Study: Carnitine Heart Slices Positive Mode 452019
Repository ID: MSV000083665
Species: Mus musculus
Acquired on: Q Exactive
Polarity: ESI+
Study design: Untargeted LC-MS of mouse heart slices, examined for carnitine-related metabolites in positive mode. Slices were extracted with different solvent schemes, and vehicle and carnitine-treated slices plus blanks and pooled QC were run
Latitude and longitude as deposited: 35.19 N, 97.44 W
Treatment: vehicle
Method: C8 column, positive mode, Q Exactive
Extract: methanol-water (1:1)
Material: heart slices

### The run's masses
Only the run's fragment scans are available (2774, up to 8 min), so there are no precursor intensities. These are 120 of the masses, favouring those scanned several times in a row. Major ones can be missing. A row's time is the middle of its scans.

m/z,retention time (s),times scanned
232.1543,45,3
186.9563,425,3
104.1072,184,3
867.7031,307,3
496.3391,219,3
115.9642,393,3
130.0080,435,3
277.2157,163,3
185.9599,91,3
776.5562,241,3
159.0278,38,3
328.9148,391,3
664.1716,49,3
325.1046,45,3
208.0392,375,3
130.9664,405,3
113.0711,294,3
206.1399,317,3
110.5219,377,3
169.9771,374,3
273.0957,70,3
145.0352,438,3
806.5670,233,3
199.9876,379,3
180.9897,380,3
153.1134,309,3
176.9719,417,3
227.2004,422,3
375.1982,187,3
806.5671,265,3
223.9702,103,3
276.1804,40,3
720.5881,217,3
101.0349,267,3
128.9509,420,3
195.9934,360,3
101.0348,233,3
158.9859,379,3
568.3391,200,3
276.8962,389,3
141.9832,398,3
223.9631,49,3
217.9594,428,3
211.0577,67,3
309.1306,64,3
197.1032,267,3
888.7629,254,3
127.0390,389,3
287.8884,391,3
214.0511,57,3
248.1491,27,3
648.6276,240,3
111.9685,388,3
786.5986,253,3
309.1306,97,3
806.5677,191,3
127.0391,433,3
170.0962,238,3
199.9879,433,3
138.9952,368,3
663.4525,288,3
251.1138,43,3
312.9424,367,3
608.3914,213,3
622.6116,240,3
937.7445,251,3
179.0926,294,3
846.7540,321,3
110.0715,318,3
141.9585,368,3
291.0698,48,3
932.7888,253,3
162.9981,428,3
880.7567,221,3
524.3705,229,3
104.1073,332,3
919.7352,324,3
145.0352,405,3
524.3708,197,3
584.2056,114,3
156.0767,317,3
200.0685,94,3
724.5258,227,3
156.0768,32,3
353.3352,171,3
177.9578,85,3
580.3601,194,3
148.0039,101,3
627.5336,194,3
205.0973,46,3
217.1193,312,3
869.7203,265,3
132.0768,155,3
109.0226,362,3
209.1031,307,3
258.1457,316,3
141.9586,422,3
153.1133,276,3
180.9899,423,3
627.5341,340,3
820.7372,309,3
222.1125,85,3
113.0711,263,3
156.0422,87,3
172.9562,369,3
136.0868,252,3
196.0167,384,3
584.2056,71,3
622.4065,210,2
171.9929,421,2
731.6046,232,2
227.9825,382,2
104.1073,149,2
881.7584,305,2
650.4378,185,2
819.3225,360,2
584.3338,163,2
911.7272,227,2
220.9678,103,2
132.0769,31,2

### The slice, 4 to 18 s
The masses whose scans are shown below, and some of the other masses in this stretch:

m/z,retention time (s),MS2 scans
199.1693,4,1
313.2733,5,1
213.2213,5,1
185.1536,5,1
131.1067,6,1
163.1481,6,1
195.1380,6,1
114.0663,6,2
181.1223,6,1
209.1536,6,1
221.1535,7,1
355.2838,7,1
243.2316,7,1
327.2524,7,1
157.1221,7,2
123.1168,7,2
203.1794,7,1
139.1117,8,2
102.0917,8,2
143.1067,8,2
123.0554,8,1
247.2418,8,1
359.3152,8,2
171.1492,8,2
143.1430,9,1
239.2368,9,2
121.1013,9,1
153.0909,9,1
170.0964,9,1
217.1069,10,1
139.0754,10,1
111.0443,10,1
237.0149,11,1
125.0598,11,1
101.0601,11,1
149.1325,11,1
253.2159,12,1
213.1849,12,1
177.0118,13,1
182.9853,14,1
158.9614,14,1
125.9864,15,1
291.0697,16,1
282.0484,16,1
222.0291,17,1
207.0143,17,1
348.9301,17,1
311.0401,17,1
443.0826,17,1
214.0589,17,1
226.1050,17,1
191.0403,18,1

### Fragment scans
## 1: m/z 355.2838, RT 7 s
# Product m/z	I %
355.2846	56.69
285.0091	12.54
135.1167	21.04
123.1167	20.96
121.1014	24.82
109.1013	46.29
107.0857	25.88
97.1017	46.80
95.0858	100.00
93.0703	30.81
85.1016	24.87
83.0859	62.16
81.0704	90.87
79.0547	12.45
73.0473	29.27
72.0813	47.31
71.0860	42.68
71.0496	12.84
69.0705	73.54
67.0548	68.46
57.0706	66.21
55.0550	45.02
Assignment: C21H39O4+; most likely C21H38O4 as [M+H]+. No structure assigned. Confidence 0.92. Likely class: Fatty Acyls.
Peak formulas, by exact mass:
  55.0550 = C4H7+
  57.0706 = C4H9+
  67.0548 = C5H7+
  69.0705 = C5H9+
  71.0496 = C4H7O+
  71.0860 = C5H11+
  79.0547 = C6H7+
  81.0704 = C6H9+
  83.0859 = C6H11+
  85.1016 = C6H13+
  93.0703 = C7H9+
  95.0858 = C7H11+
  97.1017 = C7H13+
  107.0857 = C8H11+
  109.1013 = C8H13+
  121.1014 = C9H13+
  123.1167 = C9H15+
  135.1167 = C10H15+
  355.2846 = C21H39O4+ precursor

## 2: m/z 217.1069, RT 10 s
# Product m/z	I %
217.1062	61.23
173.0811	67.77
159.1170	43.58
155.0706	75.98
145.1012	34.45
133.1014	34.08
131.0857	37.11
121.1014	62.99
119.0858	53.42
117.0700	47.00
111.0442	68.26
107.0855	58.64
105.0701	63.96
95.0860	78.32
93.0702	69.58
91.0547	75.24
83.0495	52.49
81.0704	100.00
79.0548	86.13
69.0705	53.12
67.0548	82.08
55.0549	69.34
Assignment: [M+H]+ of C10H16O5; a weak lead is Lactone G (AA-DEG), O=C1CCCCC(=O)OCCOCCO1 or something close to it. This scan alone may not settle the call. Confidence 0.59.
Ranked candidates:
  25% Lactone G (AA-DEG), O=C1CCCCC(=O)OCCOCCO1 as [M+H]+
  11% bis(2-hydroxyethyl) hexanedioate, O=C(CCCCC(=O)OCCO)OCCO as [M+H-H2O]+
  64% something else
Peak formulas, by exact mass:
  55.0549 = C4H7+ (C6H10O5 lost)
  67.0548 = C5H7+ (C5H10O5 lost)
  69.0705 = C5H9+ (C5H8O5 lost)
  79.0548 = C6H7+ (C4H10O5 lost)
  81.0704 = C6H9+ (C4H8O5 lost)
  83.0495 = C5H7O+ (C5H10O4 lost)
  91.0547 = C7H7+
  93.0702 = C7H9+ (C3H8O5 lost)
  95.0860 = C7H11+ (C3H6O5 lost)
  105.0701 = C8H9+
  107.0855 = C8H11+ (C2H6O5 lost)
  111.0442 = C6H7O2+ (C4H10O3 lost)
  117.0700 = C9H9+
  119.0858 = C9H11+
  121.1014 = C9H13+ (CH4O5 lost)
  155.0706 = C8H11O3+ (C2H6O2 lost)
  173.0811 = C8H13O4+ (C2H4O lost)
  217.1062 = C10H17O5+ precursor

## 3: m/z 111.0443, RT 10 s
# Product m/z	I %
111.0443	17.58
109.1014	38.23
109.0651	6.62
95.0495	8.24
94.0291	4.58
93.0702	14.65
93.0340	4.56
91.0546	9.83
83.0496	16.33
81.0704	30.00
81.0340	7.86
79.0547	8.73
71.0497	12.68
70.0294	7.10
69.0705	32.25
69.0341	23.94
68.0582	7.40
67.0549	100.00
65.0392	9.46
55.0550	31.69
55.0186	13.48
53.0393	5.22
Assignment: C6H7O2+; most likely C6H6O2 as [M+H]+. No structure assigned. Confidence 0.85.
Ranked candidates for C6H6O2 [M+H]+:
  16% Hydroquinone, Oc1ccc(O)cc1
  5% Catechol, Oc1ccccc1O
  4% Resorcinol, Oc1cccc(O)c1
  75% something else
Peak formulas, by exact mass:
  53.0393 = C4H5+ (C2H2O2 lost)
  55.0186 = C3H3O+ (C3H4O lost)
  55.0550 = C4H7+ (C2O2 lost)
  65.0392 = C5H5+ (CH2O2 lost)
  67.0549 = C5H7+ (CO2 lost)
  69.0341 = C4H5O+ (C2H2O lost)
  81.0340 = C5H5O+ (CH2O lost)
  83.0496 = C5H7O+ (CO lost)
  93.0340 = C6H5O+ (H2O lost)
  111.0443 = C6H7O2+ precursor

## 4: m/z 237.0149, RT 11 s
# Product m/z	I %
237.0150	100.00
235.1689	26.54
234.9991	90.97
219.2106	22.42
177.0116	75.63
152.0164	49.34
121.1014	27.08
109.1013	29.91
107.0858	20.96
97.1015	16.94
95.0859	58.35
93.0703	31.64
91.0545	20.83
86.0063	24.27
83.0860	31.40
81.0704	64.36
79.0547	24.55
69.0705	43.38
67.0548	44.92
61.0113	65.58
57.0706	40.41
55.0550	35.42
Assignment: Ion formula probably C10H9N2OS2+.

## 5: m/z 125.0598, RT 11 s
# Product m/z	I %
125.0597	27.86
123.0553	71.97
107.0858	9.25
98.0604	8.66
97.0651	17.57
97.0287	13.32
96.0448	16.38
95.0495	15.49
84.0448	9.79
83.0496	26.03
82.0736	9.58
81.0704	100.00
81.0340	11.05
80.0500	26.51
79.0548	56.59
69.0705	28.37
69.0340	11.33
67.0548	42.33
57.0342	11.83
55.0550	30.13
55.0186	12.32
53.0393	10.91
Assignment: C7H9O2+; most likely C7H8O2 as [M+H]+. No structure assigned. Confidence 0.76.
Ranked candidates for C7H8O2 [M+H]+:
  8% Gastrodigenin, OCc1ccc(O)cc1
  7% Methylhydroquinone, Cc1cc(O)ccc1O
  4% 3-hydroxybenzyl alcohol, OCc1cccc(O)c1
  3% Salicyl alcohol, OCc1ccccc1O
  78% something else
Peak formulas, by exact mass:
  53.0393 = C4H5+ (C3H4O2 lost)
  55.0186 = C3H3O+ (C4H6O lost)
  55.0550 = C4H7+ (C3H2O2 lost)
  57.0342 = C3H5O+ (C4H4O lost)
  67.0548 = C5H7+ (C2H2O2 lost)
  69.0340 = C4H5O+ (C3H4O lost)
  69.0705 = C5H9+ (C2O2 lost)
  79.0548 = C6H7+ (CH2O2 lost)
  81.0340 = C5H5O+ (C2H4O lost)
  81.0704 = C6H9+ (CO2 lost)
  83.0496 = C5H7O+ (C2H2O lost)
  95.0495 = C6H7O+ (CH2O lost)
  97.0287 = C5H5O2+ (C2H4 lost)
  97.0651 = C6H9O+ (CO lost)
  125.0597 = C7H9O2+ precursor

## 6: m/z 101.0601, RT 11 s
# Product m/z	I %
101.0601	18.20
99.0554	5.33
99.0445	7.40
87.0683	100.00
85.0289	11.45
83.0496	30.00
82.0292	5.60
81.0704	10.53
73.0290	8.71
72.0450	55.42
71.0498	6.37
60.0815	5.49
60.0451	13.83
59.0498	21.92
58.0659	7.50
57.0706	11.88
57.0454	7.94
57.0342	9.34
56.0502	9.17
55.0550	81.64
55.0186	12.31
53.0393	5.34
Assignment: Composition C5H9O2+; not identified further. This scan alone may not settle the call.

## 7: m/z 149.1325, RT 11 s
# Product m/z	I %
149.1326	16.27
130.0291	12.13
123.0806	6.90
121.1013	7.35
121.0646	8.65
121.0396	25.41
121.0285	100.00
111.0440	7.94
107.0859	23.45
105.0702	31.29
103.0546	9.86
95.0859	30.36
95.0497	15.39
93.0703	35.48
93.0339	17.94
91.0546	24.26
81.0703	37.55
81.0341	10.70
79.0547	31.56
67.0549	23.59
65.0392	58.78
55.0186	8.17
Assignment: Composition C11H17+; not identified further. Confidence 1.00.
Peak formulas, by exact mass:
  65.0392 = C5H5+ (C6H12 lost)
  67.0549 = C5H7+ (C6H10 lost)
  79.0547 = C6H7+ (C5H10 lost)
  81.0703 = C6H9+ (C5H8 lost)
  91.0546 = C7H7+ (C4H10 lost)
  93.0703 = C7H9+ (C4H8 lost)
  95.0859 = C7H11+ (C4H6 lost)
  105.0702 = C8H9+ (C3H8 lost)
  107.0859 = C8H11+ (C3H6 lost)
  121.1013 = C9H13+ (C2H4 lost)
  149.1326 = C11H17+ precursor

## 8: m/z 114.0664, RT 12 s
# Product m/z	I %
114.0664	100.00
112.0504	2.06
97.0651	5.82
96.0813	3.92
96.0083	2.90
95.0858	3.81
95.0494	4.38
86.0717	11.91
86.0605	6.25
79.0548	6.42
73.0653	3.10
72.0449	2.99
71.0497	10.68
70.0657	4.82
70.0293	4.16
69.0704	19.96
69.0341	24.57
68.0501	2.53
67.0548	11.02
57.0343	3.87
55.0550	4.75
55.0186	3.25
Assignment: C4H8N3O+; most likely C4H7N3O as [M+H]+. No structure assigned.

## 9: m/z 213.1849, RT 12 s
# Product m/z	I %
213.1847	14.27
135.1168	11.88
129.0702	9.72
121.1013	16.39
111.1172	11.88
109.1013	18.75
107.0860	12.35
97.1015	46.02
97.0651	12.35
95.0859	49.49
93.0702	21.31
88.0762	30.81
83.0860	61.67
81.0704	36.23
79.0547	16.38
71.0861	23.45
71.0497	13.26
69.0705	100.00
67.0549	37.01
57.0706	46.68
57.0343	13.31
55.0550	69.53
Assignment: Composition C13H25O2+; not identified further. Confidence 0.99.
Peak formulas, by exact mass:
  55.0550 = C4H7+ (C9H18O2 lost)
  57.0343 = C3H5O+ (C10H20O lost)
  57.0706 = C4H9+ (C9H16O2 lost)
  67.0549 = C5H7+ (C8H18O2 lost)
  69.0705 = C5H9+ (C8H16O2 lost)
  71.0497 = C4H7O+ (C9H18O lost)
  71.0861 = C5H11+ (C8H14O2 lost)
  79.0547 = C6H7+
  81.0704 = C6H9+ (C7H16O2 lost)
  83.0860 = C6H11+ (C7H14O2 lost)
  93.0702 = C7H9+
  95.0859 = C7H11+ (C6H14O2 lost)
  97.0651 = C6H9O+ (C7H16O lost)
  97.1015 = C7H13+ (C6H12O2 lost)
  107.0860 = C8H11+
  109.1013 = C8H13+ (C5H12O2 lost)
  111.1172 = C8H15+ (C5H10O2 lost)
  135.1168 = C10H15+
  213.1847 = C13H25O2+ precursor

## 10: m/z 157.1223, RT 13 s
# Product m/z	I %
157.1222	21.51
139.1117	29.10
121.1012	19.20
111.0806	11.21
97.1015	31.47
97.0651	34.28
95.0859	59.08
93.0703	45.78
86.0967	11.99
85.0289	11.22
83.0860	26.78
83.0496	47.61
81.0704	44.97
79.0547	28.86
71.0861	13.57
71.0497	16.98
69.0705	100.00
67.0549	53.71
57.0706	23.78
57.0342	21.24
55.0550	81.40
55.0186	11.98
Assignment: Neutral losses: H2O to 139.1117, 2 H2O to 121.1012, C2H6O to 111.0806, C2H4O2 to 97.1015. Small ions: 111.0806 C7H11O+, 97.1015 C7H13+, 97.0651 C6H9O+, 95.0859 C7H11+, 86.0967 C5H12N+, 85.0289 C4H5O2+, 83.0860 C6H11+, 83.0496 C5H7O+, 81.0704 C6H9+, 71.0861 C5H11+, 71.0497 C4H7O+, 69.0705 C5H9+, 67.0549 C5H7+, 57.0706 C4H9+, 57.0342 C3H5O+, 55.0550 C4H7+, 55.0186 C3H3O+. Formula: undetermined. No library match.

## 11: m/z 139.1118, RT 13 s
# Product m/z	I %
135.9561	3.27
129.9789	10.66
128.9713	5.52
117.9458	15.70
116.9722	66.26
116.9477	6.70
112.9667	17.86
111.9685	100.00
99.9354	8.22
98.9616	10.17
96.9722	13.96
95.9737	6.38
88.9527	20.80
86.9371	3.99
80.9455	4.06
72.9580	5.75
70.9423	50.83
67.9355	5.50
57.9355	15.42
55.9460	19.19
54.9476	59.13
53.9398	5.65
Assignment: Likely inorganic or metal-containing ion. Confidence 0.80.

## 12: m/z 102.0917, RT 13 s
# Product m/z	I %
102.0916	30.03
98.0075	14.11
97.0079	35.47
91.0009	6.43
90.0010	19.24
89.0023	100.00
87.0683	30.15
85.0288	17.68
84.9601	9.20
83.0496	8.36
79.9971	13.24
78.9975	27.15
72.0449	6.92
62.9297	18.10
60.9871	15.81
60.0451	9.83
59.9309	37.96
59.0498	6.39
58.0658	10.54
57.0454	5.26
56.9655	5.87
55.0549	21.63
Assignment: Ion formula probably C5H12NO+. May be an in-source fragment. Much of the strong signal is not assigned to this ion.

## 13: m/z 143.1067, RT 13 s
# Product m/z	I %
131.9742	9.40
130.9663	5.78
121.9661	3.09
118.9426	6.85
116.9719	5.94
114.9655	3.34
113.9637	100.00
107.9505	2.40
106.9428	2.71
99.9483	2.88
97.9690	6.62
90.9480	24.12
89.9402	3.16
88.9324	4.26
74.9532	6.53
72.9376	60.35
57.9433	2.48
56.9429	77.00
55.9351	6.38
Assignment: Likely inorganic or metal-containing ion. Confidence 0.80.

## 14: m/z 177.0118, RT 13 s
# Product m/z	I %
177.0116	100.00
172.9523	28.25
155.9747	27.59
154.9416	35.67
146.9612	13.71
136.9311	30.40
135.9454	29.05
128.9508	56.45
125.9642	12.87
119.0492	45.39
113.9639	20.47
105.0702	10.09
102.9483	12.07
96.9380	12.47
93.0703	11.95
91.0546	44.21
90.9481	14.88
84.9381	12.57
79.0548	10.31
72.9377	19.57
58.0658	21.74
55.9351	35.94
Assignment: Likely inorganic or metal-containing ion. Confidence 0.65.

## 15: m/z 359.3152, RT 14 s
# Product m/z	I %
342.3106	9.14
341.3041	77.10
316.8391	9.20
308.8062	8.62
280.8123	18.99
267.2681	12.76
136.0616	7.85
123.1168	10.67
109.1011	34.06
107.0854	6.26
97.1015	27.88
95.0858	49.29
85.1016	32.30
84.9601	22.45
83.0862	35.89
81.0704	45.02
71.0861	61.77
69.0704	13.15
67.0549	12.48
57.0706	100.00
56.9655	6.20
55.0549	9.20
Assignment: Likely the lipid MG 18:0 (C21H42O4, [M+H]+). Confidence 0.74.
Peak formulas, by exact mass:
  55.0549 = C4H7+
  57.0706 = C4H9+
  67.0549 = C5H7+
  69.0704 = C5H9+
  71.0861 = C5H11+
  81.0704 = C6H9+
  83.0862 = C6H11+
  85.1016 = C6H13+
  95.0858 = C7H11+
  97.1015 = C7H13+
  107.0854 = C8H11+
  109.1011 = C8H13+
  123.1168 = C9H15+
  267.2681 = C18H35O+ (C3H8O3 lost)

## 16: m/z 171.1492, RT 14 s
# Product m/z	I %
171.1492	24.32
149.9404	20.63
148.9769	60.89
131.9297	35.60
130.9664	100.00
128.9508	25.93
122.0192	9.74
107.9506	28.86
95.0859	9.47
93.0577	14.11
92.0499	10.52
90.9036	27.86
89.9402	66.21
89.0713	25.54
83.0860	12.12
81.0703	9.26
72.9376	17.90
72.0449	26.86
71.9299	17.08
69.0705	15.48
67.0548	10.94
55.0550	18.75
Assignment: Ion formula probably C9H19N2O+. This scan alone may not settle the call. Much of the strong signal is not assigned to this ion.

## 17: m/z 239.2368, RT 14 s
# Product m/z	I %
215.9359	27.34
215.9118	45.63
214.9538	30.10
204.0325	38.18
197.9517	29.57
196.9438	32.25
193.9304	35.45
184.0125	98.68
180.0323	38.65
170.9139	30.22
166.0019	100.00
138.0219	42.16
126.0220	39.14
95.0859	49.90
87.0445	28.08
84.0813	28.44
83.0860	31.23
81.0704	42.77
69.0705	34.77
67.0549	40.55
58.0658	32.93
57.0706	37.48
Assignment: Small ions: 95.0859 C7H11+, 83.0860 C6H11+, 81.0704 C6H9+, 69.0705 C5H9+, 67.0549 C5H7+, 57.0706 C4H9+. Formula: undetermined. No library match.

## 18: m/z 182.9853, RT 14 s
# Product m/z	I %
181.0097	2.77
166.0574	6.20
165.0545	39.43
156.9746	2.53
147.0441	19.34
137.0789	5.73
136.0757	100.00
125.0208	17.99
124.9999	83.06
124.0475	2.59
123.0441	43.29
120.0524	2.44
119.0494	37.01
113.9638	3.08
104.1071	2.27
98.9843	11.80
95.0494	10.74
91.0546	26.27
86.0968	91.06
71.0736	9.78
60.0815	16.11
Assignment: Probably not a sample metabolite as such: iron adduct ion, FeC5H7N2O2+. This scan alone may not settle the call. Confidence 0.91.

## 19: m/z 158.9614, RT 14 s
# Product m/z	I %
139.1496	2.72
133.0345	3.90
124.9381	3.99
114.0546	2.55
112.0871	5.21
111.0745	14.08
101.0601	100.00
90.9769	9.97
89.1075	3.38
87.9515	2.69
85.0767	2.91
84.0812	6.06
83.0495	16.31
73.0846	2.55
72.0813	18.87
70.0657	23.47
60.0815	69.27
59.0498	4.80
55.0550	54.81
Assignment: Likely salt cluster ion. This scan alone may not settle the call. Confidence 0.78.

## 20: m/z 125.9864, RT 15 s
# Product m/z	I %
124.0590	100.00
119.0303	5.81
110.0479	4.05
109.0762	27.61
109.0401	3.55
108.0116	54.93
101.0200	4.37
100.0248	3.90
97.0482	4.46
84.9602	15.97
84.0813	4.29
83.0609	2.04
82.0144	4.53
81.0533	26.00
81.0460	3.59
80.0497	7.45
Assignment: Formula: undetermined. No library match.

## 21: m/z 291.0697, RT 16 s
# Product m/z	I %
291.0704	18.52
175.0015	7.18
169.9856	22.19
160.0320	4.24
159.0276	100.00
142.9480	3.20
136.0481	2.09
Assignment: Likely Inosine, O=c1nc[nH]c2c1ncn2C1OC(CO)C(O)C1O (C10H12N4O5, [M+Na]+). Confidence 0.74. Likely class: Purine nucleosides.
Ranked candidates for C10H12N4O5 [M+Na]+:
  74% Inosine, O=c1nc[nH]c2c1ncn2C1OC(CO)C(O)C1O
  4% Allopurinol riboside, OCC1OC(n2ncc3c(O)ncnc32)C(O)C1O
  22% something else
Peak formulas, by exact mass:
  159.0276 = C5H4N4NaO+ (C5H8O4 lost)
  175.0015 = C7H4NaO4+ (C3H8N4O lost)
  291.0704 = C10H12N4NaO5+ precursor

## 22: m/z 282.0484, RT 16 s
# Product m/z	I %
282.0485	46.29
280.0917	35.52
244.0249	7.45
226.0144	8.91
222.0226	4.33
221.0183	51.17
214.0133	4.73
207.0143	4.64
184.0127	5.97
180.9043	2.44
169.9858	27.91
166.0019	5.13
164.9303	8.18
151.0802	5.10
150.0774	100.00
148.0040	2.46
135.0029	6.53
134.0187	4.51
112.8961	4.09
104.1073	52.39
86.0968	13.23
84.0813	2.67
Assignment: Formula: undetermined. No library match.

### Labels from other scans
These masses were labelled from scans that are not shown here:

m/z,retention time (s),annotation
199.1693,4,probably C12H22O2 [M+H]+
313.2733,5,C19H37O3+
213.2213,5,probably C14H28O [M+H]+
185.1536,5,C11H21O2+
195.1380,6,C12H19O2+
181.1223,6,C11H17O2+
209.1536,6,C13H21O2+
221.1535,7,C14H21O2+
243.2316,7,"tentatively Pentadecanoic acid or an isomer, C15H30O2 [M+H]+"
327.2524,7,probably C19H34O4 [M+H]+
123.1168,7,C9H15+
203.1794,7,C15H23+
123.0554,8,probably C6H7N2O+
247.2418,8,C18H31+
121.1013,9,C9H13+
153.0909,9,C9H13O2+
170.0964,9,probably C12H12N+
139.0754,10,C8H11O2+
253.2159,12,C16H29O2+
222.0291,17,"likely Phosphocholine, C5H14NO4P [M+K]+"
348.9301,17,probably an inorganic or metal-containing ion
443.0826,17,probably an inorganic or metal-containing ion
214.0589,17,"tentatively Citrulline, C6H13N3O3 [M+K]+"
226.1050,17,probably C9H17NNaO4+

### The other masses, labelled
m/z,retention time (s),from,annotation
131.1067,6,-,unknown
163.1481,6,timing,probably [M+H-2H2O]+ of the molecule that gives 199.1693 (C12H22O2)
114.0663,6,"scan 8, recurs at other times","probably C4H7N3O [M+H]+ (perhaps background, or a peak's tail)"
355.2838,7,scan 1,probably C21H38O4 [M+H]+
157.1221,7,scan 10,unknown
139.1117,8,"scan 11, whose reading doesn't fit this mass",unknown
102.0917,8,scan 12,tentatively C5H12NO+ (the spectrum may be mixed)
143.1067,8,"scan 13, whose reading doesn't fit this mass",unknown
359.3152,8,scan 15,"likely MG 18:0, C21H42O4 [M+H]+"
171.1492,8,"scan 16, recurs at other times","tentatively C9H19N2O+ (the spectrum may be mixed) (perhaps background, or a peak's tail)"
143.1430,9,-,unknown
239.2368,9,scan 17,unknown
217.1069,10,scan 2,"tentatively Lactone G (AA-DEG) or an isomer, C10H16O5 [M+H]+, usually a lab contaminant"
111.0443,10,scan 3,probably C6H6O2 [M+H]+
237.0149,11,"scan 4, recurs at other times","tentatively C10H9N2OS2+ (perhaps background, or a peak's tail)"
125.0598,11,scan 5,probably C7H8O2 [M+H]+
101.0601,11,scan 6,probably C5H9O2+
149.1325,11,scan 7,C11H17+
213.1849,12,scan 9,C13H25O2+
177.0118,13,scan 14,probably an inorganic or metal-containing ion
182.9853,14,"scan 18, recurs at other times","probably an iron adduct ion (perhaps background, or a peak's tail)"
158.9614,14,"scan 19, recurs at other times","probably a salt cluster ion (perhaps background, or a peak's tail)"
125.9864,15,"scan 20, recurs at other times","unknown (perhaps background, or a peak's tail)"
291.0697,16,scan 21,"likely Inosine, C10H12N4O5 [M+Na]+"
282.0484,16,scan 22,unknown
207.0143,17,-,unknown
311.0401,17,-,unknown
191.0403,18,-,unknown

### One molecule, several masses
- At 4 s, 2 masses probably come from one molecule, C12H22O2: 199.1693 [M+H]+ and 163.1481 [M+H-2H2O]+.